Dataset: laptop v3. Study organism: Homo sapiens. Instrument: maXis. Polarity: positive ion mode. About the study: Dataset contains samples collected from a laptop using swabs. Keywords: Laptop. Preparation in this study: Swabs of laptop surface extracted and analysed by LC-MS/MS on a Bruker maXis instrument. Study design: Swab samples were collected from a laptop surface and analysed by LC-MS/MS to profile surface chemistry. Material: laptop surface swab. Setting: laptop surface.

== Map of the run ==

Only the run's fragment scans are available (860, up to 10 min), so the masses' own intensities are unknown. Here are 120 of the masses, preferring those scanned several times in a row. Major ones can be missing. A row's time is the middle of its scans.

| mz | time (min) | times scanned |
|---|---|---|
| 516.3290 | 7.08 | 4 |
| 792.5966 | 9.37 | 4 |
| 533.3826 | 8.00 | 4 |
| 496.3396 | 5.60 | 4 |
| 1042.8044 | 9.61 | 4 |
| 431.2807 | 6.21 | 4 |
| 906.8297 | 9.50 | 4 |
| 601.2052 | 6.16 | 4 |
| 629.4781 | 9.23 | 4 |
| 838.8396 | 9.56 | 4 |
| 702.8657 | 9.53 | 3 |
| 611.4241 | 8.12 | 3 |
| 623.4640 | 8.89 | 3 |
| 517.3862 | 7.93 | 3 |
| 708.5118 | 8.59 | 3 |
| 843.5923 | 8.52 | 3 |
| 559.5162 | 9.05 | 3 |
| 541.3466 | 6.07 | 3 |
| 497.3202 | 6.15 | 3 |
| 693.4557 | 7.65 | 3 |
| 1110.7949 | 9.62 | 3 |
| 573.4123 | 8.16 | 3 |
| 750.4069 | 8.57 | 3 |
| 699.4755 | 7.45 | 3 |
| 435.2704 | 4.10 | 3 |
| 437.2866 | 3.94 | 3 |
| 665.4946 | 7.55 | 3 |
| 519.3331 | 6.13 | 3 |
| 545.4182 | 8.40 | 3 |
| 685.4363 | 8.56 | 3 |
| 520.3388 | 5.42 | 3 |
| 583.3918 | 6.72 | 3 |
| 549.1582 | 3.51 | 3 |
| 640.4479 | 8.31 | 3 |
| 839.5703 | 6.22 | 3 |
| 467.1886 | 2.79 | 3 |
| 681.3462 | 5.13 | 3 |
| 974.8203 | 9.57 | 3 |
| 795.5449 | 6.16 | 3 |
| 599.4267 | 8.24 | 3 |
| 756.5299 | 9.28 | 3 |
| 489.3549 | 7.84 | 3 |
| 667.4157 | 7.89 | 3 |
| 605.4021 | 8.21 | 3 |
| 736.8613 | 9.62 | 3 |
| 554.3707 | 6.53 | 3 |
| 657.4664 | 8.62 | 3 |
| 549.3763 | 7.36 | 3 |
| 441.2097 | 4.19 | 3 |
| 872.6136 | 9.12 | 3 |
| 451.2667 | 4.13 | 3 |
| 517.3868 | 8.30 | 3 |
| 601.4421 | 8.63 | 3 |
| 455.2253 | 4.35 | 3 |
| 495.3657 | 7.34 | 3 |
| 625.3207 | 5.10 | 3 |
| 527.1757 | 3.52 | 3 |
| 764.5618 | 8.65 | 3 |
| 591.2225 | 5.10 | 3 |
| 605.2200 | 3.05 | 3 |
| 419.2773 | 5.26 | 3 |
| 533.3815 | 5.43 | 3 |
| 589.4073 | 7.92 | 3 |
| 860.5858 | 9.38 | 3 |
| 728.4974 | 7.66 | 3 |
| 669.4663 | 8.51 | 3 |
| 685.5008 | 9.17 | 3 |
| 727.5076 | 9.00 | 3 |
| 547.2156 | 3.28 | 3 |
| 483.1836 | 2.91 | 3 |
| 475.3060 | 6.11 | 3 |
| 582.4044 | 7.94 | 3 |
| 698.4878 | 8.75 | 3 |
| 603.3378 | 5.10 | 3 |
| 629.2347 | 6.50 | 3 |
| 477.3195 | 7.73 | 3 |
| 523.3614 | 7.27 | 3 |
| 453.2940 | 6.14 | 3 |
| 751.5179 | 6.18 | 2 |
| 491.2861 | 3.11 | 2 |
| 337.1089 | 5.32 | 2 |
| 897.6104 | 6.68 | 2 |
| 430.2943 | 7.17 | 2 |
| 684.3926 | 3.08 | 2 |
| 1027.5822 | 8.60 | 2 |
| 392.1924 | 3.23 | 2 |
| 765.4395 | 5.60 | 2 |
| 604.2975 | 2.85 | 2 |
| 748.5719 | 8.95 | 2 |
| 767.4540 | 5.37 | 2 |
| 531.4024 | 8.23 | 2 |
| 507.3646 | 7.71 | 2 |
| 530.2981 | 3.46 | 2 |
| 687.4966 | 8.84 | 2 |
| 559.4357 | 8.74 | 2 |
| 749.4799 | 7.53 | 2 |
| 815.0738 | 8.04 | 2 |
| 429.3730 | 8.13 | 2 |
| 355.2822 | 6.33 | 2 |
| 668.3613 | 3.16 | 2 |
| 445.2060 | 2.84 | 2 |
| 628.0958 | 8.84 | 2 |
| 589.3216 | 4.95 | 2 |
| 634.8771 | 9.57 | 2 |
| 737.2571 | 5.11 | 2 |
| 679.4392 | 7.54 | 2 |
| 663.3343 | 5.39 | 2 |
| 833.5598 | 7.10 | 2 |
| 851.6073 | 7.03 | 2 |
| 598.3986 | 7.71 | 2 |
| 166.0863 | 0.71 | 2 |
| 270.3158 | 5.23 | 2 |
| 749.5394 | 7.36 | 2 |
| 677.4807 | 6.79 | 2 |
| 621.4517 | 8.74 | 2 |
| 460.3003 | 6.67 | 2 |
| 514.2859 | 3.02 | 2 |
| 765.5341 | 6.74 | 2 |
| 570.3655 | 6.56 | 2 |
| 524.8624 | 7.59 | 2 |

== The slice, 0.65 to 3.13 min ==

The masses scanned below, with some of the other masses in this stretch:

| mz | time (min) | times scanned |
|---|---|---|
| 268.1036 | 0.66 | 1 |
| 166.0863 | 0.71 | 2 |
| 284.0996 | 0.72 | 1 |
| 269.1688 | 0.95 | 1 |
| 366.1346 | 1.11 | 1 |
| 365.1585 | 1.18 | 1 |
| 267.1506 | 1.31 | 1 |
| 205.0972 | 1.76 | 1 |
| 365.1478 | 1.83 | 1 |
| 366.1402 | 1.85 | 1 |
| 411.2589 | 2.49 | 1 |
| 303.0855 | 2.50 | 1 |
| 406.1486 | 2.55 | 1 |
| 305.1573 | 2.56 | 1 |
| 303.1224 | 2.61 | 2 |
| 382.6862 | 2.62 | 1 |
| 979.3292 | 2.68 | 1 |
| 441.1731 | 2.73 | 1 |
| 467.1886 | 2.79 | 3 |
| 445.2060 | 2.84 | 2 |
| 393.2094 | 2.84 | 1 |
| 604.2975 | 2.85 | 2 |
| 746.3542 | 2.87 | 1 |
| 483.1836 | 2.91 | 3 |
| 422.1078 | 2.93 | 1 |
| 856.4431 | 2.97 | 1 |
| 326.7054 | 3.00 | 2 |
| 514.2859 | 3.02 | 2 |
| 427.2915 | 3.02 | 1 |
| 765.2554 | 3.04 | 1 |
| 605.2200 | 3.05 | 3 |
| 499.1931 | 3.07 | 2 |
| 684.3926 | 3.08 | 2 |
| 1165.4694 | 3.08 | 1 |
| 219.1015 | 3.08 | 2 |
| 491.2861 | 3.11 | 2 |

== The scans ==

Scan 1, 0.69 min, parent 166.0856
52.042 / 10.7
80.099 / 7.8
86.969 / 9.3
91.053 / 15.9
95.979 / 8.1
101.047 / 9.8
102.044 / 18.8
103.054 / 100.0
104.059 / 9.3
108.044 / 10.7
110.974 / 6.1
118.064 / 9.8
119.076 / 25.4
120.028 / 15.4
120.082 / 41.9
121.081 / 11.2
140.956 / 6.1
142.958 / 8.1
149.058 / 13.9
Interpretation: Ion formula probably C9H12NO2+. A better scan would help confirm this. Confidence 0.84.
Peak assignments:
120.082 = C8H10N+ (CH2O2 lost)
108.044 = C6H6NO+ (C3H6O lost)
103.054 = C8H7+ (CH5NO2 lost)
91.053 = C7H7+ (C2H5NO2 lost)
Ranked candidates for C9H11NO2 [M+H]+:
Phenylalanine, NC(Cc1ccccc1)C(=O)O, p=0.17
something else, p=0.83

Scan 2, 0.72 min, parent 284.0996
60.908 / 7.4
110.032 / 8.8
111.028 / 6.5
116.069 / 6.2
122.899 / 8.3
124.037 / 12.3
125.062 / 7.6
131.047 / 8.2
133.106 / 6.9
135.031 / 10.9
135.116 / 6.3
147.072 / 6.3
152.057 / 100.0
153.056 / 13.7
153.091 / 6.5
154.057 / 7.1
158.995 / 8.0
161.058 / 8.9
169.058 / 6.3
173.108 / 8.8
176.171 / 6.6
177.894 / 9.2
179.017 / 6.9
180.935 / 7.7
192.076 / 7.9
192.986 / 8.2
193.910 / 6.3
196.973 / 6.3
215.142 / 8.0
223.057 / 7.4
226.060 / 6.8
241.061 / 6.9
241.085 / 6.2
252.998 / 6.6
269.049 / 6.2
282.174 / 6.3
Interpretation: C10H14N5O5+; most likely C10H13N5O5 as [M+H]+. No structure assigned. Confidence 0.88. Class: Purine nucleosides.
Peak assignments:
192.076 = C9H10N3O2+ (CH4N2O3 lost)
152.057 = C5H6N5O+
135.031 = C7H5NO2+•
111.028 = C2H7O5+
Ranked candidates for C10H13N5O5 [M+H]+:
Guanosine, Nc1nc2c(ncn2C2OC(CO)C(O)C2O)c(=O)[nH]1, p=0.10
something else, p=0.90

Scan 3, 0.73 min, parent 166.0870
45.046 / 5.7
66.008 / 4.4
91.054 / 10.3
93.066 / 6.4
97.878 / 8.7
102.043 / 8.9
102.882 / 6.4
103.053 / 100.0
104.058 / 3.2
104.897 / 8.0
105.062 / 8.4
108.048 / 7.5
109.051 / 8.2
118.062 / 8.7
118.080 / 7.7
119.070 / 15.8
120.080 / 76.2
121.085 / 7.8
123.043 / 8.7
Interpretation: C9H12NO2+; most likely C9H11NO2 as [M+H]+. No structure assigned. A better scan would help confirm this. Confidence 0.82.
Peak assignments:
120.080 = C8H10N+ (CH2O2 lost)
103.053 = C8H7+ (CH5NO2 lost)
91.054 = C7H7+ (C2H5NO2 lost)

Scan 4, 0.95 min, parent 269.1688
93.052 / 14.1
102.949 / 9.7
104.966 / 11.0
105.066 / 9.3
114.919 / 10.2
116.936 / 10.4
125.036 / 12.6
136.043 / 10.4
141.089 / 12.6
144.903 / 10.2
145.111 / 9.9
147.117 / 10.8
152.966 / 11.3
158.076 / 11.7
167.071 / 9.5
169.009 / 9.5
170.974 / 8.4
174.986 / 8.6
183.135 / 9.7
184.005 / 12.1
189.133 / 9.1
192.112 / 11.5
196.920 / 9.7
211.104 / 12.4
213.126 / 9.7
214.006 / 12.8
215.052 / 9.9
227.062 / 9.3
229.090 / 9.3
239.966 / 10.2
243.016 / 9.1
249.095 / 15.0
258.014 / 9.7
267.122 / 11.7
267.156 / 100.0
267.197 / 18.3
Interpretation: Low-mass fragments fit 147.117 C11H15+, 105.066 C3H9N2O2+. No confident formula. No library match.

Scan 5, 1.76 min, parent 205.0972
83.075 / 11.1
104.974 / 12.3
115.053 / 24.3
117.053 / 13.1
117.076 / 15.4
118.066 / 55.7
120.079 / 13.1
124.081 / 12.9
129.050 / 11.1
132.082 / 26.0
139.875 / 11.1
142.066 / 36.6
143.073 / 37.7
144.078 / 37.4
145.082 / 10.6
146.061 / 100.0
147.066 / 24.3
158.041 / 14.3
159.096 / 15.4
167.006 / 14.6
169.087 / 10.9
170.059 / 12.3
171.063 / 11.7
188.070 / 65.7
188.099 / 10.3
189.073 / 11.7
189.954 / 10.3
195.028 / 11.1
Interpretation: C11H13N2O2+; most likely C11H12N2O2 as [M+H]+. No structure assigned.

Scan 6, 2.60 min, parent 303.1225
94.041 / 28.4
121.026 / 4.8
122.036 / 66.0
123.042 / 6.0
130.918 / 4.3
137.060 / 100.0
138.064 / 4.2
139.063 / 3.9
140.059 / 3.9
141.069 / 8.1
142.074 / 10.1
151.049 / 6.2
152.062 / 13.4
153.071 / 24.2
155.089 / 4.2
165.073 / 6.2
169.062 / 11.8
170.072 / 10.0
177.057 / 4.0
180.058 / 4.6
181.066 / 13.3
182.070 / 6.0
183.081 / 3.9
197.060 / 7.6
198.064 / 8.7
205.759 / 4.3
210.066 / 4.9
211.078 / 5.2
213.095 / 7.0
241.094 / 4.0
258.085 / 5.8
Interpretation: C17H19O5+; most likely C17H18O5 as [M+H]+. No structure assigned. Confidence 0.85.
Peak assignments:
197.060 = C13H9O2+
181.066 = C13H9O+
170.072 = C12H10O+•
153.071 = C12H9+
152.062 = C12H8+•
137.060 = C8H9O2+
122.036 = C7H6O2+•
94.041 = C6H6O+•

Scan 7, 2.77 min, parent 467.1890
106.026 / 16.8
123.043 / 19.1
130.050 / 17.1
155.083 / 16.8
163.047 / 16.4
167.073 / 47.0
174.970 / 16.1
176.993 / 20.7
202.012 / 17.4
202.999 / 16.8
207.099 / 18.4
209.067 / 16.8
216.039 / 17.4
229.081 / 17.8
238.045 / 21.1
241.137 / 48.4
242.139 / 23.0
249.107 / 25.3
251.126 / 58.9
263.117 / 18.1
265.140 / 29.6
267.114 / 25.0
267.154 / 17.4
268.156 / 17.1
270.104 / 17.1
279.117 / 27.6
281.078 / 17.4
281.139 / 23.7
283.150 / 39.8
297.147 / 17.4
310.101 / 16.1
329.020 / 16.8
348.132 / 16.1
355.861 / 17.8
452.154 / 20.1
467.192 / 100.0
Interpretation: Ion formula C21H32NaO10+; adduct and structure open. Another ion of the same compound would help confirm this.

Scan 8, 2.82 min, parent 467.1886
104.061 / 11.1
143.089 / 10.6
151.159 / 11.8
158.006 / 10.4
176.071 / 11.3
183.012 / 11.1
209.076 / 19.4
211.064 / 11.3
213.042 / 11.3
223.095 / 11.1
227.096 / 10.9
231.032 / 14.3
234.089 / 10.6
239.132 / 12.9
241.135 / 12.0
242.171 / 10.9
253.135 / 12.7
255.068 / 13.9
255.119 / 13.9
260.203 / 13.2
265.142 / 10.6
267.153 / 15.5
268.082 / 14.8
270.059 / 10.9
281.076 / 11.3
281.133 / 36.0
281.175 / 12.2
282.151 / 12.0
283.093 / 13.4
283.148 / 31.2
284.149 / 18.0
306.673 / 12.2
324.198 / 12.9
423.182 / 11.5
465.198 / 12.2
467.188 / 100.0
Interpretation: Ion formula C21H32NaO10+; adduct and structure open. Another ion of the same compound would help confirm this.

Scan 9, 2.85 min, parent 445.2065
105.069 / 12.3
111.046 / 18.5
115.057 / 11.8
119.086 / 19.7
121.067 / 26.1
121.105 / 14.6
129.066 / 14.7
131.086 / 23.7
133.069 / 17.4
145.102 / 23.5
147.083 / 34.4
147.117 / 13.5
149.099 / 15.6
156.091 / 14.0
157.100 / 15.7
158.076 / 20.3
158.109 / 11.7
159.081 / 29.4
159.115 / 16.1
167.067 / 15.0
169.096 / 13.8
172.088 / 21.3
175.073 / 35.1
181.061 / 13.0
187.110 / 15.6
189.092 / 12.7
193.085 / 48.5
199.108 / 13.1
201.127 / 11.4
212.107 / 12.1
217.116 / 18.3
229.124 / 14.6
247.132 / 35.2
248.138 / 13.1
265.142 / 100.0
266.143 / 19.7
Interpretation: Ion formula C21H33O10+; adduct and structure open. A better scan would help confirm this.

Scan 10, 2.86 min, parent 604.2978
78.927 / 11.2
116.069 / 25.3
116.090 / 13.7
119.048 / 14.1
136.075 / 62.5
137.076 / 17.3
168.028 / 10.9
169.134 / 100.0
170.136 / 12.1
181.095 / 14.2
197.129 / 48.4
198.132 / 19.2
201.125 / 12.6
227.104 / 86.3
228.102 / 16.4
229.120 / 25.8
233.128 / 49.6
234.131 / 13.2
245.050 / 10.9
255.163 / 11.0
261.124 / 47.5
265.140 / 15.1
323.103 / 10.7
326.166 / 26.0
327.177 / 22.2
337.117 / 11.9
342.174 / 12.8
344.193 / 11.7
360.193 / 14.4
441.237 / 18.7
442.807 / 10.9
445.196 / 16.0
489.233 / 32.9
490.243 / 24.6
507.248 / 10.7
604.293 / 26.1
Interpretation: Likely beta-casochemotide-1, CC(C)C(NC(=O)C1CCCN1C(=O)C(N)Cc1ccc(O)cc1)C(=O)NC(CCC(=O)O)C(=O)N1CCCC1C(=O)O or a close isomer (C29H41N5O9, [M+H]+). Confidence 0.73. Class: Polypeptides.
Peak assignments:
604.293 = C29H42N5O9+ (precursor)
489.233 = C24H33N4O7+
360.193 = C19H26N3O4+
327.177 = C12H27N2O8+
323.103 = C18H15N2O4+
265.140 = C10H21N2O6+
261.124 = C14H17N2O3+
255.163 = C17H21NO+•
245.050 = C7H9N4O6+
233.128 = C13H17N2O2+
229.120 = C10H17N2O4+
228.102 = C14H14NO2+
227.104 = C10H15N2O4+
201.125 = C12H15N3+•
197.129 = C10H17N2O2+
169.134 = C9H17N2O+
136.075 = C8H10NO+
119.048 = C6H5N3+•

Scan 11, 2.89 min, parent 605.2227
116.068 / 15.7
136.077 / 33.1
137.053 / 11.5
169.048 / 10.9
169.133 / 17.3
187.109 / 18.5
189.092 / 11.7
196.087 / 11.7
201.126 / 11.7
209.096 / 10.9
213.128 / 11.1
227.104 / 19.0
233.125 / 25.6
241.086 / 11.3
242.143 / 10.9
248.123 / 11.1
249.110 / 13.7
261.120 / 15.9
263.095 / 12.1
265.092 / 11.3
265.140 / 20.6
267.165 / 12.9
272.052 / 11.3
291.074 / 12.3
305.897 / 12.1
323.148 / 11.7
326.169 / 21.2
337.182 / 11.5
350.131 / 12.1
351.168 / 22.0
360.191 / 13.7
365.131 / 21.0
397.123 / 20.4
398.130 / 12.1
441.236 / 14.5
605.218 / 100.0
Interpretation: C28H38NaO13+; most likely C28H38O13 as [M+Na]+. No structure assigned. A better scan would help confirm this. Confidence 0.89.
Peak assignments:
605.218 = C28H38NaO13+ (precursor)
397.123 = C20H22NaO7+
365.131 = C11H25O13+
337.182 = C22H25O3+
272.052 = C11H12O8+•
265.140 = C13H22NaO4+
265.092 = C10H17O8+
249.110 = C12H18NaO4+
241.086 = C15H13O3+
227.104 = C13H16NaO2+
213.128 = C15H17O+
209.096 = C15H13O+
201.126 = C14H17O+
196.087 = C14H12O+•
189.092 = C12H13O2+
187.109 = C11H16NaO+
169.048 = C6H10NaO4+

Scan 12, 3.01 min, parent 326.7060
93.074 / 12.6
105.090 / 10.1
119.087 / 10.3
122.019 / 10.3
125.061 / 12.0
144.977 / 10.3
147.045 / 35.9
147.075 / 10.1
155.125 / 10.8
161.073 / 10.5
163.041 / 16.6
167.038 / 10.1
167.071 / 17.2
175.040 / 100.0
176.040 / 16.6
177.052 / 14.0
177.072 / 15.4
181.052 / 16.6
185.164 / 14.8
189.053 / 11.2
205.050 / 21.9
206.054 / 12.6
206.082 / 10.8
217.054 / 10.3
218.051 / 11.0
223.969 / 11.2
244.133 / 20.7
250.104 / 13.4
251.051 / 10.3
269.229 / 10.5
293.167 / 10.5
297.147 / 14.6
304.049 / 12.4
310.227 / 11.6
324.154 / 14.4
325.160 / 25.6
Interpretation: Low-mass fragments fit 105.090 C5H13O2+. No confident formula. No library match.

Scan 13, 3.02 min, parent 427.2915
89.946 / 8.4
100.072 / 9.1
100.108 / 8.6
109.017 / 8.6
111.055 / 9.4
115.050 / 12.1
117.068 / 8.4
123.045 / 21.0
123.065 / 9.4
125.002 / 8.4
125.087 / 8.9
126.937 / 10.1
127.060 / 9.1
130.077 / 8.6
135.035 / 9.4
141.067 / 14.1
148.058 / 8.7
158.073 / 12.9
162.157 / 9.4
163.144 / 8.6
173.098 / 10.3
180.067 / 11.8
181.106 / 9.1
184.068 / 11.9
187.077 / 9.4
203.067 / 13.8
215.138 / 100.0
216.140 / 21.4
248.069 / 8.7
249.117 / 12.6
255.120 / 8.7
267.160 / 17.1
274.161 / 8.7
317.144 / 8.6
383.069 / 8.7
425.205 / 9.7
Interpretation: Low-mass fragments fit 163.144 C7H19N2O2+, 123.045 C7H7O2+, 115.050 C4H7N2O2+, 111.055 C5H7N2O+. No confident formula. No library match.

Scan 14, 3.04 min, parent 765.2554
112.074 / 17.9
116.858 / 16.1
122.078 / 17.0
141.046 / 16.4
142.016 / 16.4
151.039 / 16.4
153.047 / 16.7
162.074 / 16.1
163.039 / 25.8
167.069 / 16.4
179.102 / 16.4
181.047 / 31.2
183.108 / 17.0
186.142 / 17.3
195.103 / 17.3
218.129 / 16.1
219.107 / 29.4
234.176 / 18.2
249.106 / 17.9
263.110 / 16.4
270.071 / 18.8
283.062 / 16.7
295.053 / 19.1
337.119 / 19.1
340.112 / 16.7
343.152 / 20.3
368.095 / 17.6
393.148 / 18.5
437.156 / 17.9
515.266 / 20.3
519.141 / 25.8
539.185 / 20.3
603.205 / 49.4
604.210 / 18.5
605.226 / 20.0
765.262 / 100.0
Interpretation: [M+Na]+ of C34H46O18; a weak lead is Eleutheroside E, COc1cc(C2OCC3C(c4cc(OC)c(OC5OC(CO)C(O)C(O)C5O)c(OC)c4)OCC23)cc(OC)c1OC1OC(CO)C(O)C(O)C1O or something close to it. A better scan would help confirm this. Confidence 0.52.
Peak assignments:
765.262 = C34H46NaO18+ (precursor)
603.205 = C28H36NaO13+
539.185 = C27H32NaO10+
515.266 = C29H39O8+
437.156 = C23H26NaO7+
368.095 = C13H20O12+•
340.112 = C14H21NaO8+•
283.062 = C7H16NaO10+
263.110 = C9H20NaO7+
181.047 = C7H10NaO4+
167.069 = C9H11O3+
163.039 = C9H7O3+
151.039 = C8H7O3+

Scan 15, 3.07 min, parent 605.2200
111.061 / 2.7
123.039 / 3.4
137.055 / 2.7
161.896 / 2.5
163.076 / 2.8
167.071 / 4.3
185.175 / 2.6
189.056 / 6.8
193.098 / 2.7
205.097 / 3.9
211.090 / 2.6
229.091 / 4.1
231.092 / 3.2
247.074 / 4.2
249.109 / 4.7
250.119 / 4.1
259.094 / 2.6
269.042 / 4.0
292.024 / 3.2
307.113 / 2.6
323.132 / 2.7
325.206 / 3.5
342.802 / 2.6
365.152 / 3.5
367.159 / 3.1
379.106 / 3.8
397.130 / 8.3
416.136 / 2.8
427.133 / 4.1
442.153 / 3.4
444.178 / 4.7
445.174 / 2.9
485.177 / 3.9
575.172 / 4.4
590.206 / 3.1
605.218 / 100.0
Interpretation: Ion formula probably C28H38NaO13+. A better scan would help confirm this. Confidence 0.69.
Peak assignments:
605.218 = C28H38NaO13+ (precursor)
575.172 = C26H32NaO13+ (C2H6 lost)
427.133 = C21H24NaO8+
397.130 = C13H26NaO12+
307.113 = C23H15O+
269.042 = C13H10NaO5+
259.094 = C13H16NaO4+
249.109 = C12H18NaO4+
229.091 = C7H17O8+
189.056 = C11H9O3+
167.071 = C9H11O3+
163.076 = C10H11O2+
Ranked candidates for C28H38O13 [M+Na]+:
Lyoniresinol 9'-glucoside, COc1cc(C2c3c(cc(OC)c(O)c3OC)CC(CO)C2COC2OC(CO)C(O)C(O)C2O)cc(OC)c1O, p=0.21
something else, p=0.79

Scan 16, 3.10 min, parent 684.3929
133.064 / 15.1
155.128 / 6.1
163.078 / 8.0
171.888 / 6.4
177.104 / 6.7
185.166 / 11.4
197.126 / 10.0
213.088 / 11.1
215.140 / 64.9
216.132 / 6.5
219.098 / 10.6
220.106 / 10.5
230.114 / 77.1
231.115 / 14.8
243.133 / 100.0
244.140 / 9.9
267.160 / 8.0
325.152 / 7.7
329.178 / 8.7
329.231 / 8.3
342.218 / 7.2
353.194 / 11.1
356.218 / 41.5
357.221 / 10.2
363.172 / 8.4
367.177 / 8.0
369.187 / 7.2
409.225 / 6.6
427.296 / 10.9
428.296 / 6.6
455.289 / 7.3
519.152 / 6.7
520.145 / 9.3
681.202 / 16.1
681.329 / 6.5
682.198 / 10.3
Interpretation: C31H54N7O10+; most likely C31H53N7O10 as [M+H]+. No structure assigned. Confidence 0.87.
Peak assignments:
455.289 = C27H39N2O4+
427.296 = C26H39N2O3+
342.218 = C20H28N3O2+
244.140 = C9H18N5O3+
215.140 = C10H19N2O3+
197.126 = C8H15N5O+•
133.064 = C7H7N3+•

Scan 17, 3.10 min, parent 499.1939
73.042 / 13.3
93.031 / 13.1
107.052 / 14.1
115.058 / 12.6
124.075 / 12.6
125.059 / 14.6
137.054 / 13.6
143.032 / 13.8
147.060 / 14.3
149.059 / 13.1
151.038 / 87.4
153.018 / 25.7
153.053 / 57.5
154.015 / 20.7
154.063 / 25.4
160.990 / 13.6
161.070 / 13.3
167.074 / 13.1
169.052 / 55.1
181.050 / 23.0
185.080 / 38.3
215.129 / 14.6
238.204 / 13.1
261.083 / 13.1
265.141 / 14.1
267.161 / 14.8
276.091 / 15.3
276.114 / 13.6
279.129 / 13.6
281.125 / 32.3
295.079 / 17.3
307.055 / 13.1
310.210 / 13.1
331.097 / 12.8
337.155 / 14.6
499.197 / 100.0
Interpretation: Ion formula probably C25H32NaO9+. Another ion of the same compound would help confirm this. Confidence 0.72.
Peak assignments:
499.197 = C25H32NaO9+ (precursor)
281.125 = C11H21O8+
265.141 = C13H22NaO4+
185.080 = C9H13O4+
181.050 = C9H9O4+
154.063 = C8H10O3+•
153.053 = C8H9O3+
153.018 = C7H5O4+
151.038 = C6H8NaO3+
149.059 = C9H9O2+
143.032 = C4H8NaO4+
125.059 = C7H9O2+
93.031 = C4H6NaO+

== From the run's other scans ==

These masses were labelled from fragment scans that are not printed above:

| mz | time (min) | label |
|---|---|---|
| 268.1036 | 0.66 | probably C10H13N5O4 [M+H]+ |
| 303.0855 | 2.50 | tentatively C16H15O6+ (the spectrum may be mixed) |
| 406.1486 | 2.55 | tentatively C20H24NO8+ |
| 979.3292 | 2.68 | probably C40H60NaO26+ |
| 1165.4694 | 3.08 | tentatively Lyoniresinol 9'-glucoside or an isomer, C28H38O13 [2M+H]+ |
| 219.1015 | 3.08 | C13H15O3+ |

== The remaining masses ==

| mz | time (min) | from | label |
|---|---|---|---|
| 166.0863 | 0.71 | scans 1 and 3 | probably C9H11NO2 [M+H]+ |
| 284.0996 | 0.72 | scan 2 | probably C10H13N5O5 [M+H]+ |
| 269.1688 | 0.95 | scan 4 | unknown |
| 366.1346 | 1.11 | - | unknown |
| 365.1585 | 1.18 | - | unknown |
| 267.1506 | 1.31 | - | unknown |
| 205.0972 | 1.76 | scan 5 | probably C11H12N2O2 [M+H]+ |
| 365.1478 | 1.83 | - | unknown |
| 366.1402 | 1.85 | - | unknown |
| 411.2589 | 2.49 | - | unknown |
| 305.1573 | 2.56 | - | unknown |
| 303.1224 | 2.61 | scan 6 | probably C17H18O5 [M+H]+ |
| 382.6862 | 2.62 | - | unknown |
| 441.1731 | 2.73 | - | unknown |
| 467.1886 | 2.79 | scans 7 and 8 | probably C21H32NaO10+ |
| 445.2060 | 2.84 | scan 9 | probably C21H33O10+ |
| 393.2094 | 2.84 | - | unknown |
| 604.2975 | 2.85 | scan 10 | likely beta-casochemotide-1 or an isomer, C29H41N5O9 [M+H]+ |
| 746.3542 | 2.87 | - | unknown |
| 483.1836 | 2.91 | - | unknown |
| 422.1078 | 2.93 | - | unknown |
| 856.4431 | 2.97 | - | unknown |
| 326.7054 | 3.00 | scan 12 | unknown |
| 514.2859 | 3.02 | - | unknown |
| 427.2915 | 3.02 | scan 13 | unknown |
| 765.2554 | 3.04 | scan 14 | tentatively Eleutheroside E or an isomer, C34H46O18 [M+Na]+ |
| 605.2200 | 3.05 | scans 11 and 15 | probably C28H38O13 [M+Na]+ |
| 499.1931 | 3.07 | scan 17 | tentatively C25H32NaO9+ |
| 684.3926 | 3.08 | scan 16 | probably C31H53N7O10 [M+H]+ |
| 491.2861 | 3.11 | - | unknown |